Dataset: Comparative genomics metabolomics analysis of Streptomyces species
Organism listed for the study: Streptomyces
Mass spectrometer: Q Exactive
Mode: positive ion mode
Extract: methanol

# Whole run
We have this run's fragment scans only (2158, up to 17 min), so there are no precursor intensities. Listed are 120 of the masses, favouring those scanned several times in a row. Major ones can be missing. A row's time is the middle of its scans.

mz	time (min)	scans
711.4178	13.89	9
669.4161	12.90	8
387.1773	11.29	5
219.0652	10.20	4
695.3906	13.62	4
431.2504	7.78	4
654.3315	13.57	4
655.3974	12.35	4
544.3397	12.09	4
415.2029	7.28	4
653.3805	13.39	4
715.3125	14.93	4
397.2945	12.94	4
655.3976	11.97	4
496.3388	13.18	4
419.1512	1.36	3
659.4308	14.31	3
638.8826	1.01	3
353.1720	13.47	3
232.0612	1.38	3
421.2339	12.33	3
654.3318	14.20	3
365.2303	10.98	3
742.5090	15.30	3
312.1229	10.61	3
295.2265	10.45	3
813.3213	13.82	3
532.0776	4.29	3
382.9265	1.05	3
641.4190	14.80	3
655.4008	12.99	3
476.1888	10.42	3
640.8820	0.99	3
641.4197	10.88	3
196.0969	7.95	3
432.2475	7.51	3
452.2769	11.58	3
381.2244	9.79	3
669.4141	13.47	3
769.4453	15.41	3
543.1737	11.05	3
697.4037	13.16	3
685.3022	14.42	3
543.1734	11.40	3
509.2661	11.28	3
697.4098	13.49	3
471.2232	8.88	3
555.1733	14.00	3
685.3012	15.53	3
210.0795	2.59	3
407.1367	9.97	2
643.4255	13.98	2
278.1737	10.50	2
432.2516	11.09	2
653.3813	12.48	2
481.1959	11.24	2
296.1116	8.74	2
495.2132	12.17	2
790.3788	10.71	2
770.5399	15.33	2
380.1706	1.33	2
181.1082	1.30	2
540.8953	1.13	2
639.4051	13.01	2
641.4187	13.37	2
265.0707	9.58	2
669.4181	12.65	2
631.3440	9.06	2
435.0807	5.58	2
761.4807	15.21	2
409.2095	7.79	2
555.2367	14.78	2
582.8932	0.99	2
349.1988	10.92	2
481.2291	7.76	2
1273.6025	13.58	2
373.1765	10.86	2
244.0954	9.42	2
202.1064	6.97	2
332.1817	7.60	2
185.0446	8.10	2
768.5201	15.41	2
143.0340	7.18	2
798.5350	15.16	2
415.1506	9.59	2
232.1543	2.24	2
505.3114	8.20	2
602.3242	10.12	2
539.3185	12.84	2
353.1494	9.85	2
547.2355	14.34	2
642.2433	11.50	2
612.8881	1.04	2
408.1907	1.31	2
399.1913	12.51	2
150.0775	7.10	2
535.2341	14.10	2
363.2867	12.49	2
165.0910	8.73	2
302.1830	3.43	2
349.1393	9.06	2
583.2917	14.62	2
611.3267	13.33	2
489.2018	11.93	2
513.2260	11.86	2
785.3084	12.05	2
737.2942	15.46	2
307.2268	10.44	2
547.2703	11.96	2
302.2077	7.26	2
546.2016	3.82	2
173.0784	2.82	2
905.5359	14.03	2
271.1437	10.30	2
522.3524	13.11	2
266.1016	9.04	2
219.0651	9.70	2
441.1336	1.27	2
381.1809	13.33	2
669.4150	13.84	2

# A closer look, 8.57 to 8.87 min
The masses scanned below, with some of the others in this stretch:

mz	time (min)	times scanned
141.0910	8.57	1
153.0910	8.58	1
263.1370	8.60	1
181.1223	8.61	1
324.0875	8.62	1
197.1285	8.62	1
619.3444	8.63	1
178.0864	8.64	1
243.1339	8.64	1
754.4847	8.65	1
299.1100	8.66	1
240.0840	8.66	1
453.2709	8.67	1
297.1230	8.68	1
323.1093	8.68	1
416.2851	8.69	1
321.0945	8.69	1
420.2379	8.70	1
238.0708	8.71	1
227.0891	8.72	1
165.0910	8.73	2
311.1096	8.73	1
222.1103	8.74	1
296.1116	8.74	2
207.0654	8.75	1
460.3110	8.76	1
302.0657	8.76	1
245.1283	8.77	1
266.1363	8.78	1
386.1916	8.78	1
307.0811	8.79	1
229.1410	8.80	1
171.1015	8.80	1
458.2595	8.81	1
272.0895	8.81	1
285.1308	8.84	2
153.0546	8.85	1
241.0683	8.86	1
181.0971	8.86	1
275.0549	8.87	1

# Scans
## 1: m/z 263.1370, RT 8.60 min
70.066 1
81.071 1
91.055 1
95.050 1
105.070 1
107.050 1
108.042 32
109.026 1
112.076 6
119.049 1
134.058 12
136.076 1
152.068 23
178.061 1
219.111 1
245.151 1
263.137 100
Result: Best ion formula, uncertain: C12H20N2NaO3+. Estimated probability 0.70.
Chance of each structure for C12H20N2O3 [M+Na]+:
1-[1-[1-(2-oxopyrrolidin-1-yl)ethoxy]ethyl]pyrrolidin-2-one, CC(OC(C)N1CCCC1=O)N1CCCC1=O 28%
C=C(C)C(=O)NC(C)OC(C)NC(=O)C(=C)C 7%
something else 65%
Peak formulas, by exact mass:
m/z 70.066 C4H8N+
m/z 108.042 C4H7NNaO+
m/z 109.026 C4H6NaO2+
m/z 112.076 C6H10NO+
m/z 134.058 C6H9NNaO+
m/z 152.068 C6H11NNaO2+
m/z 219.111 C10H16N2NaO2+ (C2H4O lost)
m/z 263.137 precursor

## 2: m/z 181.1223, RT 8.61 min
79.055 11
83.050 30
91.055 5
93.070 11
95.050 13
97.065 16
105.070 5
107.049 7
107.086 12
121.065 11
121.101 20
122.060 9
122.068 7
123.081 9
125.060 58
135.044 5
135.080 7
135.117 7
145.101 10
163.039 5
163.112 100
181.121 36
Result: Likely formula C11H16O2 ([M+H]+, ion C11H17O2+). Estimated probability 0.92.
Chance of each structure for C11H16O2 [M+H]+:
3-methyl-1-(7-oxabicyclo[2.2.1]heptan-2-yl)but-2-en-1-one, CC(C)=CC(=O)C1CC2CCC1O2 10%
2,2-dimethyl-5,6,7,8-tetrahydro-3H-chromen-4-one, CC1(C)CC(=O)C2=C(CCCC2)O1 6%
CC(C)=CC(=O)CC1CCCC1=O (in silico) 3%
something else 81%
Peak formulas, by exact mass:
m/z 79.055 C6H7+
m/z 83.050 C5H7O+ (C6H10O lost)
m/z 91.055 C7H7+ (C4H10O2 lost)
m/z 93.070 C7H9+ (C4H8O2 lost)
m/z 95.050 C6H7O+ (C5H10O lost)
m/z 97.065 C6H9O+ (C5H8O lost)
m/z 105.070 C8H9+ (C3H8O2 lost)
m/z 107.049 C7H7O+ (C4H10O lost)
m/z 107.086 C8H11+ (C3H6O2 lost)
m/z 121.065 C8H9O+ (C3H8O lost)
m/z 121.101 C9H13+ (C2H4O2 lost)
m/z 123.081 C8H11O+ (C3H6O lost)
m/z 125.060 C7H9O2+ (C4H8 lost)
m/z 135.080 C9H11O+ (C2H6O lost)
m/z 135.117 C10H15+ (CH2O2 lost)
m/z 145.101 C11H13+ (2 H2O lost)
m/z 163.112 C11H15O+ (H2O lost)
m/z 181.121 precursor

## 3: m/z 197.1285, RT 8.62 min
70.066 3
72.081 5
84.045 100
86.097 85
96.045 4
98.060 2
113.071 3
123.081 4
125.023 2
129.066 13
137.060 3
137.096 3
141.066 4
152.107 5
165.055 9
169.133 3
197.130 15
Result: Ion formula C10H17N2O2+; adduct and structure open. Estimated probability 0.93. Class: Carboxylic acids and derivatives.
Chance of each structure:
N-(2-hydroxy-3-methylbutyl)-5-oxopyrrolidine-2-carboxamide, CC(C)C(O)CNC(=O)C1CCC(=O)N1 as [M+H-H2O]+ 6%
Fasoracetam, O=C1CCC(C(=O)N2CCCCC2)N1 as [M+H]+ 6%
N-(3-hydroxypentyl)-5-oxopyrrolidine-2-carboxamide, CCC(O)CCNC(=O)C1CCC(=O)N1 as [M+H-H2O]+ 3%
something else 85%
Peak formulas, by exact mass:
m/z 72.081 C4H10N+
m/z 84.045 C4H6NO+
m/z 86.097 C5H12N+
m/z 129.066 C5H9N2O2+ (C5H8 lost)
m/z 141.066 C6H9N2O2+ (C4H8 lost)
m/z 152.107 C9H14NO+ (CH3NO lost)
m/z 197.130 precursor

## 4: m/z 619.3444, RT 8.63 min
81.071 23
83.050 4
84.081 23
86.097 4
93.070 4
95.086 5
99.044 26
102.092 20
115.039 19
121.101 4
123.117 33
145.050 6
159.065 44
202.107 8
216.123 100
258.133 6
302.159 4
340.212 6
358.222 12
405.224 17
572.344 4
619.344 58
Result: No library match. Tentative formulas, best first: C29H51N2O12+ 0.09. Fragments with one fitting formula: 123.117 C9H15+, 115.039 C5H7O3+, 102.092 C5H12NO+, 99.044 C5H7O2+, 95.086 C7H11+, 84.081 C5H10N+, 81.071 C6H9+. Often a marker: 84.081 (lysine or pipecolate immonium); isomers are possible.

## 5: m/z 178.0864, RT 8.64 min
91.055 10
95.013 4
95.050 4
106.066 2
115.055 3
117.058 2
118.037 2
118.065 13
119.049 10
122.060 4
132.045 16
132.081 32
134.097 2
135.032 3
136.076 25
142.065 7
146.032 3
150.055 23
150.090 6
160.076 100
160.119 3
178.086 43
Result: Ion formula C10H12NO2+; adduct and structure open. Estimated probability 1.00.
Peak formulas, by exact mass:
m/z 91.055 C7H7+ (C3H5NO2 lost)
m/z 118.065 C8H8N+ (C2H4O2 lost)
m/z 119.049 C8H7O+ (C2H5NO lost)
m/z 132.045 C8H6NO+ (C2H6O lost)
m/z 132.081 C9H10N+ (CH2O2 lost)
m/z 136.076 C8H10NO+ (C2H2O lost)
m/z 142.065 C10H8N+ (2 H2O lost)
m/z 150.055 C8H8NO2+ (C2H4 lost)
m/z 160.076 C10H10NO+ (H2O lost)
m/z 178.086 precursor

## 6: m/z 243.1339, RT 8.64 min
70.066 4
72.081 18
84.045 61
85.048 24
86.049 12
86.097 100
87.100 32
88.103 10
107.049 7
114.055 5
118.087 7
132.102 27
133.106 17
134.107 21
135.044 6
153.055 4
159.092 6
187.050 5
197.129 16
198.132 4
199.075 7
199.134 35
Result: Likely formula C11H18N2O4 ([M+H]+, ion C11H19N2O4+). Estimated probability 0.86. Class: Carboxylic acids and derivatives.
Peak formulas, by exact mass:
m/z 70.066 C4H8N+
m/z 72.081 C4H10N+
m/z 84.045 C4H6NO+
m/z 86.097 C5H12N+
m/z 107.049 C7H7O+
m/z 114.055 C5H8NO2+
m/z 118.087 C5H12NO2+
m/z 132.102 C6H14NO2+
m/z 135.044 C8H7O2+
m/z 159.092 C10H11N2+
m/z 197.129 C10H17N2O2+ (CH2O2 lost)

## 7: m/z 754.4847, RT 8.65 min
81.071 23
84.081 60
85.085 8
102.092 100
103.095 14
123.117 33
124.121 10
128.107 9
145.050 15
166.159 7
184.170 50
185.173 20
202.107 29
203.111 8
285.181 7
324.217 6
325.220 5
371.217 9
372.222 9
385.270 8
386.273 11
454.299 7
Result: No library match. Tentative formulas, best first: C39H68N3O11+ 0.20. Fragments with one fitting formula: 166.159 C11H20N+, 128.107 C7H14NO+, 123.117 C9H15+, 102.092 C5H12NO+, 84.081 C5H10N+, 81.071 C6H9+. Often a marker: 84.081 (lysine or pipecolate immonium); isomers are possible.

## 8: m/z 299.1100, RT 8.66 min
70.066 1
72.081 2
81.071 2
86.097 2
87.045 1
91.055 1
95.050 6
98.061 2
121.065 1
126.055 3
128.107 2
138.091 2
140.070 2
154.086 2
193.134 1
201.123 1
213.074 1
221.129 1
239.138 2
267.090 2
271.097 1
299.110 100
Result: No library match. Formula: undetermined. Fragments with one fitting formula: 138.091 C8H12NO+, 128.107 C7H14NO+, 126.055 C6H8NO2+, 121.065 C8H9O+, 98.061 C5H8NO+, 95.050 C6H7O+, 91.055 C7H7+, 87.045 C4H7O2+, 86.097 C5H12N+, 72.081 C4H10N+. Often a marker: 91.055 (benzyl or tropylium), 86.097 (leucine or isoleucine immonium); isomers are possible.

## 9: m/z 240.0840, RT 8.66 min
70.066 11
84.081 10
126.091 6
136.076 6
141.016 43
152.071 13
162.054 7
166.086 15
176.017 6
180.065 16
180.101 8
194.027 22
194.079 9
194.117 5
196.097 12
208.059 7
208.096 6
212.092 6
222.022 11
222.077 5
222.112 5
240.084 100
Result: Best ion formula, uncertain: C9H15NNaO5+. Another ion of the same compound would help confirm this. Estimated probability 0.87.
Peak formulas, by exact mass:
m/z 70.066 C4H8N+
m/z 84.081 C5H10N+
m/z 126.091 C7H12NO+
m/z 136.076 C8H10NO+
m/z 141.016 C4H6NaO4+ (C5H9NO lost)
m/z 152.071 C8H10NO2+
m/z 162.054 C9H8NO2+
m/z 166.086 C9H12NO2+
m/z 180.065 C9H10NO3+
m/z 194.079 C8H13NNaO3+ (CH2O2 lost)
m/z 208.059 C8H11NNaO4+ (CH4O lost)
m/z 240.084 precursor

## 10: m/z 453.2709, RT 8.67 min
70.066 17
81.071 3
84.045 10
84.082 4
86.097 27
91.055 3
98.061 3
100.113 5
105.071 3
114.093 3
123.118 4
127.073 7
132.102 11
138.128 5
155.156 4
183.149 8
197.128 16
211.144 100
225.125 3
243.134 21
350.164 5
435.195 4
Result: Best ion formula, uncertain: C22H37N4O6+. Estimated probability 0.68.
Peak formulas, by exact mass:
m/z 70.066 C4H8N+
m/z 84.045 C4H6NO+
m/z 86.097 C5H12N+
m/z 100.113 C6H14N+
m/z 123.118 C9H15+
m/z 132.102 C6H14NO2+
m/z 138.128 C9H16N+
m/z 183.149 C10H19N2O+
m/z 197.128 C10H17N2O2+
m/z 211.144 C11H19N2O2+
m/z 243.134 C11H19N2O4+

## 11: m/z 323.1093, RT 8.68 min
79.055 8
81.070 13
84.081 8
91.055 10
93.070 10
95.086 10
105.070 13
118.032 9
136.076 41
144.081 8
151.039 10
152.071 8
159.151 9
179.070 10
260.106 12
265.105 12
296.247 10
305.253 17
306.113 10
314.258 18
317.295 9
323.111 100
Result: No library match. Formula: undetermined. Fragments with one fitting formula: 151.039 C8H7O3+, 105.070 C8H9+, 95.086 C7H11+, 93.070 C7H9+, 91.055 C7H7+, 84.081 C5H10N+, 81.070 C6H9+, 79.055 C6H7+. Often a marker: 91.055 (benzyl or tropylium), 84.081 (lysine or pipecolate immonium); isomers are possible.

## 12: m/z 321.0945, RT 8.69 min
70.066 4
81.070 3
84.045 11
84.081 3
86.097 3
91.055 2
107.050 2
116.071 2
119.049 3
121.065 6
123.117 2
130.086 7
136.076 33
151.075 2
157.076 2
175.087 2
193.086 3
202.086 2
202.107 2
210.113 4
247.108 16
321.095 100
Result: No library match. Formula: undetermined. Fragments with one fitting formula: 157.076 C10H9N2+, 136.076 C8H10NO+, 130.086 C6H12NO2+, 123.117 C9H15+, 121.065 C8H9O+, 116.071 C5H10NO2+, 107.050 C7H7O+, 91.055 C7H7+, 86.097 C5H12N+, 84.081 C5H10N+, 84.045 C4H6NO+, 81.070 C6H9+. Often a marker: 136.076 (tyrosine immonium), 84.045 (glutamate or glutamine fragment); isomers are possible.

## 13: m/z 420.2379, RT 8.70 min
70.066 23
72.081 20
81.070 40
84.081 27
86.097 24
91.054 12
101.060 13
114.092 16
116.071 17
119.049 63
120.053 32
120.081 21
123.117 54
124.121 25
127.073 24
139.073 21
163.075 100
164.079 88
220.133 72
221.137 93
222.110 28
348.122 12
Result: Likely formula C23H33NO6 ([M+H]+, ion C23H34NO6+). Estimated probability 0.86. Class: Benzene and substituted derivatives. A better scan would help confirm this.
Chance of each structure for C23H33NO6 [M+H]+:
Cc1ccc(C(=O)OCCN2C(C)(C)CC(OC(=O)CCC(=O)O)CC2(C)C)cc1 (in silico) 13%
something else 87%
Peak formulas, by exact mass:
m/z 70.066 C4H8N+
m/z 72.081 C4H10N+
m/z 81.070 C6H9+
m/z 84.081 C5H10N+
m/z 86.097 C5H12N+
m/z 91.054 C7H7+
m/z 101.060 C5H9O2+
m/z 114.092 C6H12NO+
m/z 116.071 C5H10NO2+
m/z 119.049 C8H7O+
m/z 120.081 C8H10N+
m/z 123.117 C9H15+
m/z 163.075 C10H11O2+
m/z 220.133 C13H18NO2+

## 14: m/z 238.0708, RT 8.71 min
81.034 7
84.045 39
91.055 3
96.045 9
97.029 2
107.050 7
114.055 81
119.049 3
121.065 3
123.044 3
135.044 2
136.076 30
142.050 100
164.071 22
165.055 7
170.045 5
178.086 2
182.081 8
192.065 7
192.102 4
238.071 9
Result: [M+H]+ of C11H11NO5; best candidate, uncertain: O=C(CN1C(=O)CCC1C(=O)O)c1ccco1. Estimated probability 0.66. Class: Carboxylic acids and derivatives.
Chance of each structure for C11H11NO5 [M+H]+:
O=C(CN1C(=O)CCC1C(=O)O)c1ccco1 66%
something else 34%
Peak formulas, by exact mass:
m/z 81.034 C5H5O+
m/z 84.045 C4H6NO+
m/z 96.045 C5H6NO+
m/z 107.050 C7H7O+
m/z 114.055 C5H8NO2+
m/z 136.076 C8H10NO+
m/z 142.050 C6H8NO3+ (C5H4O2 lost)
m/z 164.071 C9H10NO2+ (C2H2O3 lost)
m/z 165.055 C9H9O3+ (C2H3NO2 lost)
m/z 170.045 C7H8NO4+ (C4H4O lost)
m/z 182.081 C9H12NO3+ (C2O2 lost)
m/z 192.065 C10H10NO3+ (CH2O2 lost)
m/z 238.071 precursor

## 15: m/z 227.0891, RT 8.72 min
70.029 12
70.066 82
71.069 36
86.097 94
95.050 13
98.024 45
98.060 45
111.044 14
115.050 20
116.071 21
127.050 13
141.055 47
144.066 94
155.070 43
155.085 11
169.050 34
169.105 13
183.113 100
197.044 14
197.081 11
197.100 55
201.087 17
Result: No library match. Formula: undetermined. Fragments with one fitting formula: 155.070 C8H11O3+, 116.071 C5H10NO2+, 98.060 C5H8NO+.

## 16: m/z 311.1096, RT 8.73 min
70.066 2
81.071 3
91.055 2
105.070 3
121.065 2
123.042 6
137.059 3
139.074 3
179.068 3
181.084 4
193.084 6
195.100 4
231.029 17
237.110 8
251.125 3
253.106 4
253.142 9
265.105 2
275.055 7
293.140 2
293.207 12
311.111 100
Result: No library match. Formula: undetermined. Precursor loses CH2O2 to 265.105, C2H2O3 to 237.110, C5H8O4 to 179.068. Fragments with one fitting formula: 121.065 C8H9O+, 105.070 C8H9+, 91.055 C7H7+, 81.071 C6H9+.

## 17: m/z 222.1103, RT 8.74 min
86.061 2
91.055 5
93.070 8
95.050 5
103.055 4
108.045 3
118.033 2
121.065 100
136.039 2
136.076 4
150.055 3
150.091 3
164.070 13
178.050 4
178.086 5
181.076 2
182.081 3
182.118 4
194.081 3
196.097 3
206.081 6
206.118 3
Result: Best ion formula, uncertain: C10H17NNaO3+. Another ion of the same compound would help confirm this. Estimated probability 0.58.
Peak formulas, by exact mass:
m/z 91.055 C7H7+
m/z 93.070 C7H9+
m/z 95.050 C6H7O+
m/z 103.055 C8H7+
m/z 121.065 C8H9O+

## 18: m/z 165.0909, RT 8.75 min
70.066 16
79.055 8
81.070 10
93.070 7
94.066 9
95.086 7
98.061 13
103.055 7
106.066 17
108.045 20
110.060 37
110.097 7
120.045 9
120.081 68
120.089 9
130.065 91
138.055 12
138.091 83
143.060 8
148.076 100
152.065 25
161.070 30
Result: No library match. Formula: undetermined. Fragments with one fitting formula: 120.081 C8H10N+, 110.060 C6H8NO+, 108.045 C6H6NO+, 106.066 C7H8N+, 103.055 C8H7+, 98.061 C5H8NO+, 95.086 C7H11+, 94.066 C6H8N+, 93.070 C7H9+, 81.070 C6H9+, 79.055 C6H7+, 70.066 C4H8N+. Often a marker: 120.081 (phenylalanine immonium), 70.066 (proline immonium); isomers are possible.

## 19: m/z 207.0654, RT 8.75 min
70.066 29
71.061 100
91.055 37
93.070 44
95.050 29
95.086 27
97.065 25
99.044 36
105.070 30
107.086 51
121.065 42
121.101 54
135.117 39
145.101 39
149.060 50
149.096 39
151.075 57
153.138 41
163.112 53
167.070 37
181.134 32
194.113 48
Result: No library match. Formula: undetermined. Precursor loses C3H2O3 to 121.065. Fragments with one fitting formula: 121.065 C8H9O+, 105.070 C8H9+, 99.044 C5H7O2+, 97.065 C6H9O+, 95.050 C6H7O+, 93.070 C7H9+, 91.055 C7H7+, 71.061 C3H7N2+, 70.066 C4H8N+. Often a marker: 91.055 (benzyl or tropylium), 70.066 (proline immonium); isomers are possible.

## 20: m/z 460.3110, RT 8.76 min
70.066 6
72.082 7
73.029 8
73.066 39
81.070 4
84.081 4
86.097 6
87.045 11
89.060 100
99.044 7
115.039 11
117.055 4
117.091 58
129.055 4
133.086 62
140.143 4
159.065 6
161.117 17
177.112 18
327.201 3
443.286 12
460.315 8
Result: Likely PEG-10EO, CCOCCOCCOCCOCCOCCOCCOCCOCCOCCO (C20H42O10, [M+NH4]+). Estimated probability 0.72. Class: Organooxygen compounds.
Chance of each structure for C20H42O10 [M+NH4]+:
PEG-10EO, CCOCCOCCOCCOCCOCCOCCOCCOCCOCCO 72%
something else 28%
Peak formulas, by exact mass:
m/z 73.029 C3H5O2+
m/z 73.066 C4H9O+ (*CCOCC)
m/z 87.045 C4H7O2+
m/z 89.060 C4H9O2+
m/z 99.044 C5H7O2+
m/z 115.039 C5H7O3+
m/z 117.091 C6H13O2+ (*CCOCCOCC)
m/z 133.086 C6H13O3+
m/z 159.065 C7H11O4+
m/z 161.117 C8H17O3+ (*CCOCCOCCOCC)
m/z 177.112 C8H17O4+
m/z 443.286 C20H43O10+ (NH3 lost)
m/z 460.315 precursor

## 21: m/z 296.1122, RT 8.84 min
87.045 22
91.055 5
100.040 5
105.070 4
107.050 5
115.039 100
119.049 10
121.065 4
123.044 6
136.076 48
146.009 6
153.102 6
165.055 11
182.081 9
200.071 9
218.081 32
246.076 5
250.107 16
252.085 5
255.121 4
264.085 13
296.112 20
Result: Likely formula C14H17NO6 ([M+H]+, ion C14H18NO6+). Estimated probability 0.99. Class: Carboxylic acids and derivatives.
Peak formulas, by exact mass:
m/z 87.045 C4H7O2+
m/z 91.055 C7H7+
m/z 100.040 C4H6NO2+
m/z 105.070 C8H9+
m/z 107.050 C7H7O+
m/z 115.039 C5H7O3+
m/z 119.049 C8H7O+
m/z 121.065 C8H9O+
m/z 123.044 C7H7O2+
m/z 136.076 C8H10NO+
m/z 146.009 C4H4NO5+
m/z 165.055 C9H9O3+
m/z 182.081 C9H12NO3+
m/z 200.071 C12H10NO2+
m/z 218.081 C12H12NO3+ (C2H6O3 lost)
m/z 246.076 C13H12NO4+
m/z 296.112 precursor

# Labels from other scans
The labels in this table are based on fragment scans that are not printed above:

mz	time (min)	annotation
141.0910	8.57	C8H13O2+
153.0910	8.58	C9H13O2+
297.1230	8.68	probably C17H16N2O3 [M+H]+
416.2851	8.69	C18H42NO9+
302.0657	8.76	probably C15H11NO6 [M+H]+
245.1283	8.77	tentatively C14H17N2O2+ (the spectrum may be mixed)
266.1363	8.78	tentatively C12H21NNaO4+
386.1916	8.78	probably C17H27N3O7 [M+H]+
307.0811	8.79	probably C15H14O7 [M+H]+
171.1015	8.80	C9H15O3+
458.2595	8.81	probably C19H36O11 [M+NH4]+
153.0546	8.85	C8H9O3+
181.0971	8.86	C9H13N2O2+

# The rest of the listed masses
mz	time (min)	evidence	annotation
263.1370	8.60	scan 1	tentatively C12H20N2NaO3+
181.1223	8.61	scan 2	probably C11H16O2 [M+H]+
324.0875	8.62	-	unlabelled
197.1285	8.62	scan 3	C10H17N2O2+
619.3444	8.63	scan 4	unlabelled
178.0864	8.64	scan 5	C10H12NO2+
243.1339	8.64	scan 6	probably C11H18N2O4 [M+H]+
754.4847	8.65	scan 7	unlabelled
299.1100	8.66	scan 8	unlabelled
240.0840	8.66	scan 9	tentatively C9H15NNaO5+
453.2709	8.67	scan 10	tentatively C22H37N4O6+
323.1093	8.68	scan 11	unlabelled
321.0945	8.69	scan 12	unlabelled
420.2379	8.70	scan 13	probably C23H33NO6 [M+H]+
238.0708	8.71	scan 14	tentatively O=C(CN1C(=O)CCC1C(=O)O)c1ccco1, C11H11NO5 [M+H]+
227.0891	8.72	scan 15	unlabelled
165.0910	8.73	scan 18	unlabelled
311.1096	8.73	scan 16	unlabelled
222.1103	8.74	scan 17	tentatively C10H17NNaO3+
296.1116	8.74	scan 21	probably C14H17NO6 [M+H]+
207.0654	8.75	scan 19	unlabelled
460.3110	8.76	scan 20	likely PEG-10EO, C20H42O10 [M+NH4]+, usually a lab contaminant
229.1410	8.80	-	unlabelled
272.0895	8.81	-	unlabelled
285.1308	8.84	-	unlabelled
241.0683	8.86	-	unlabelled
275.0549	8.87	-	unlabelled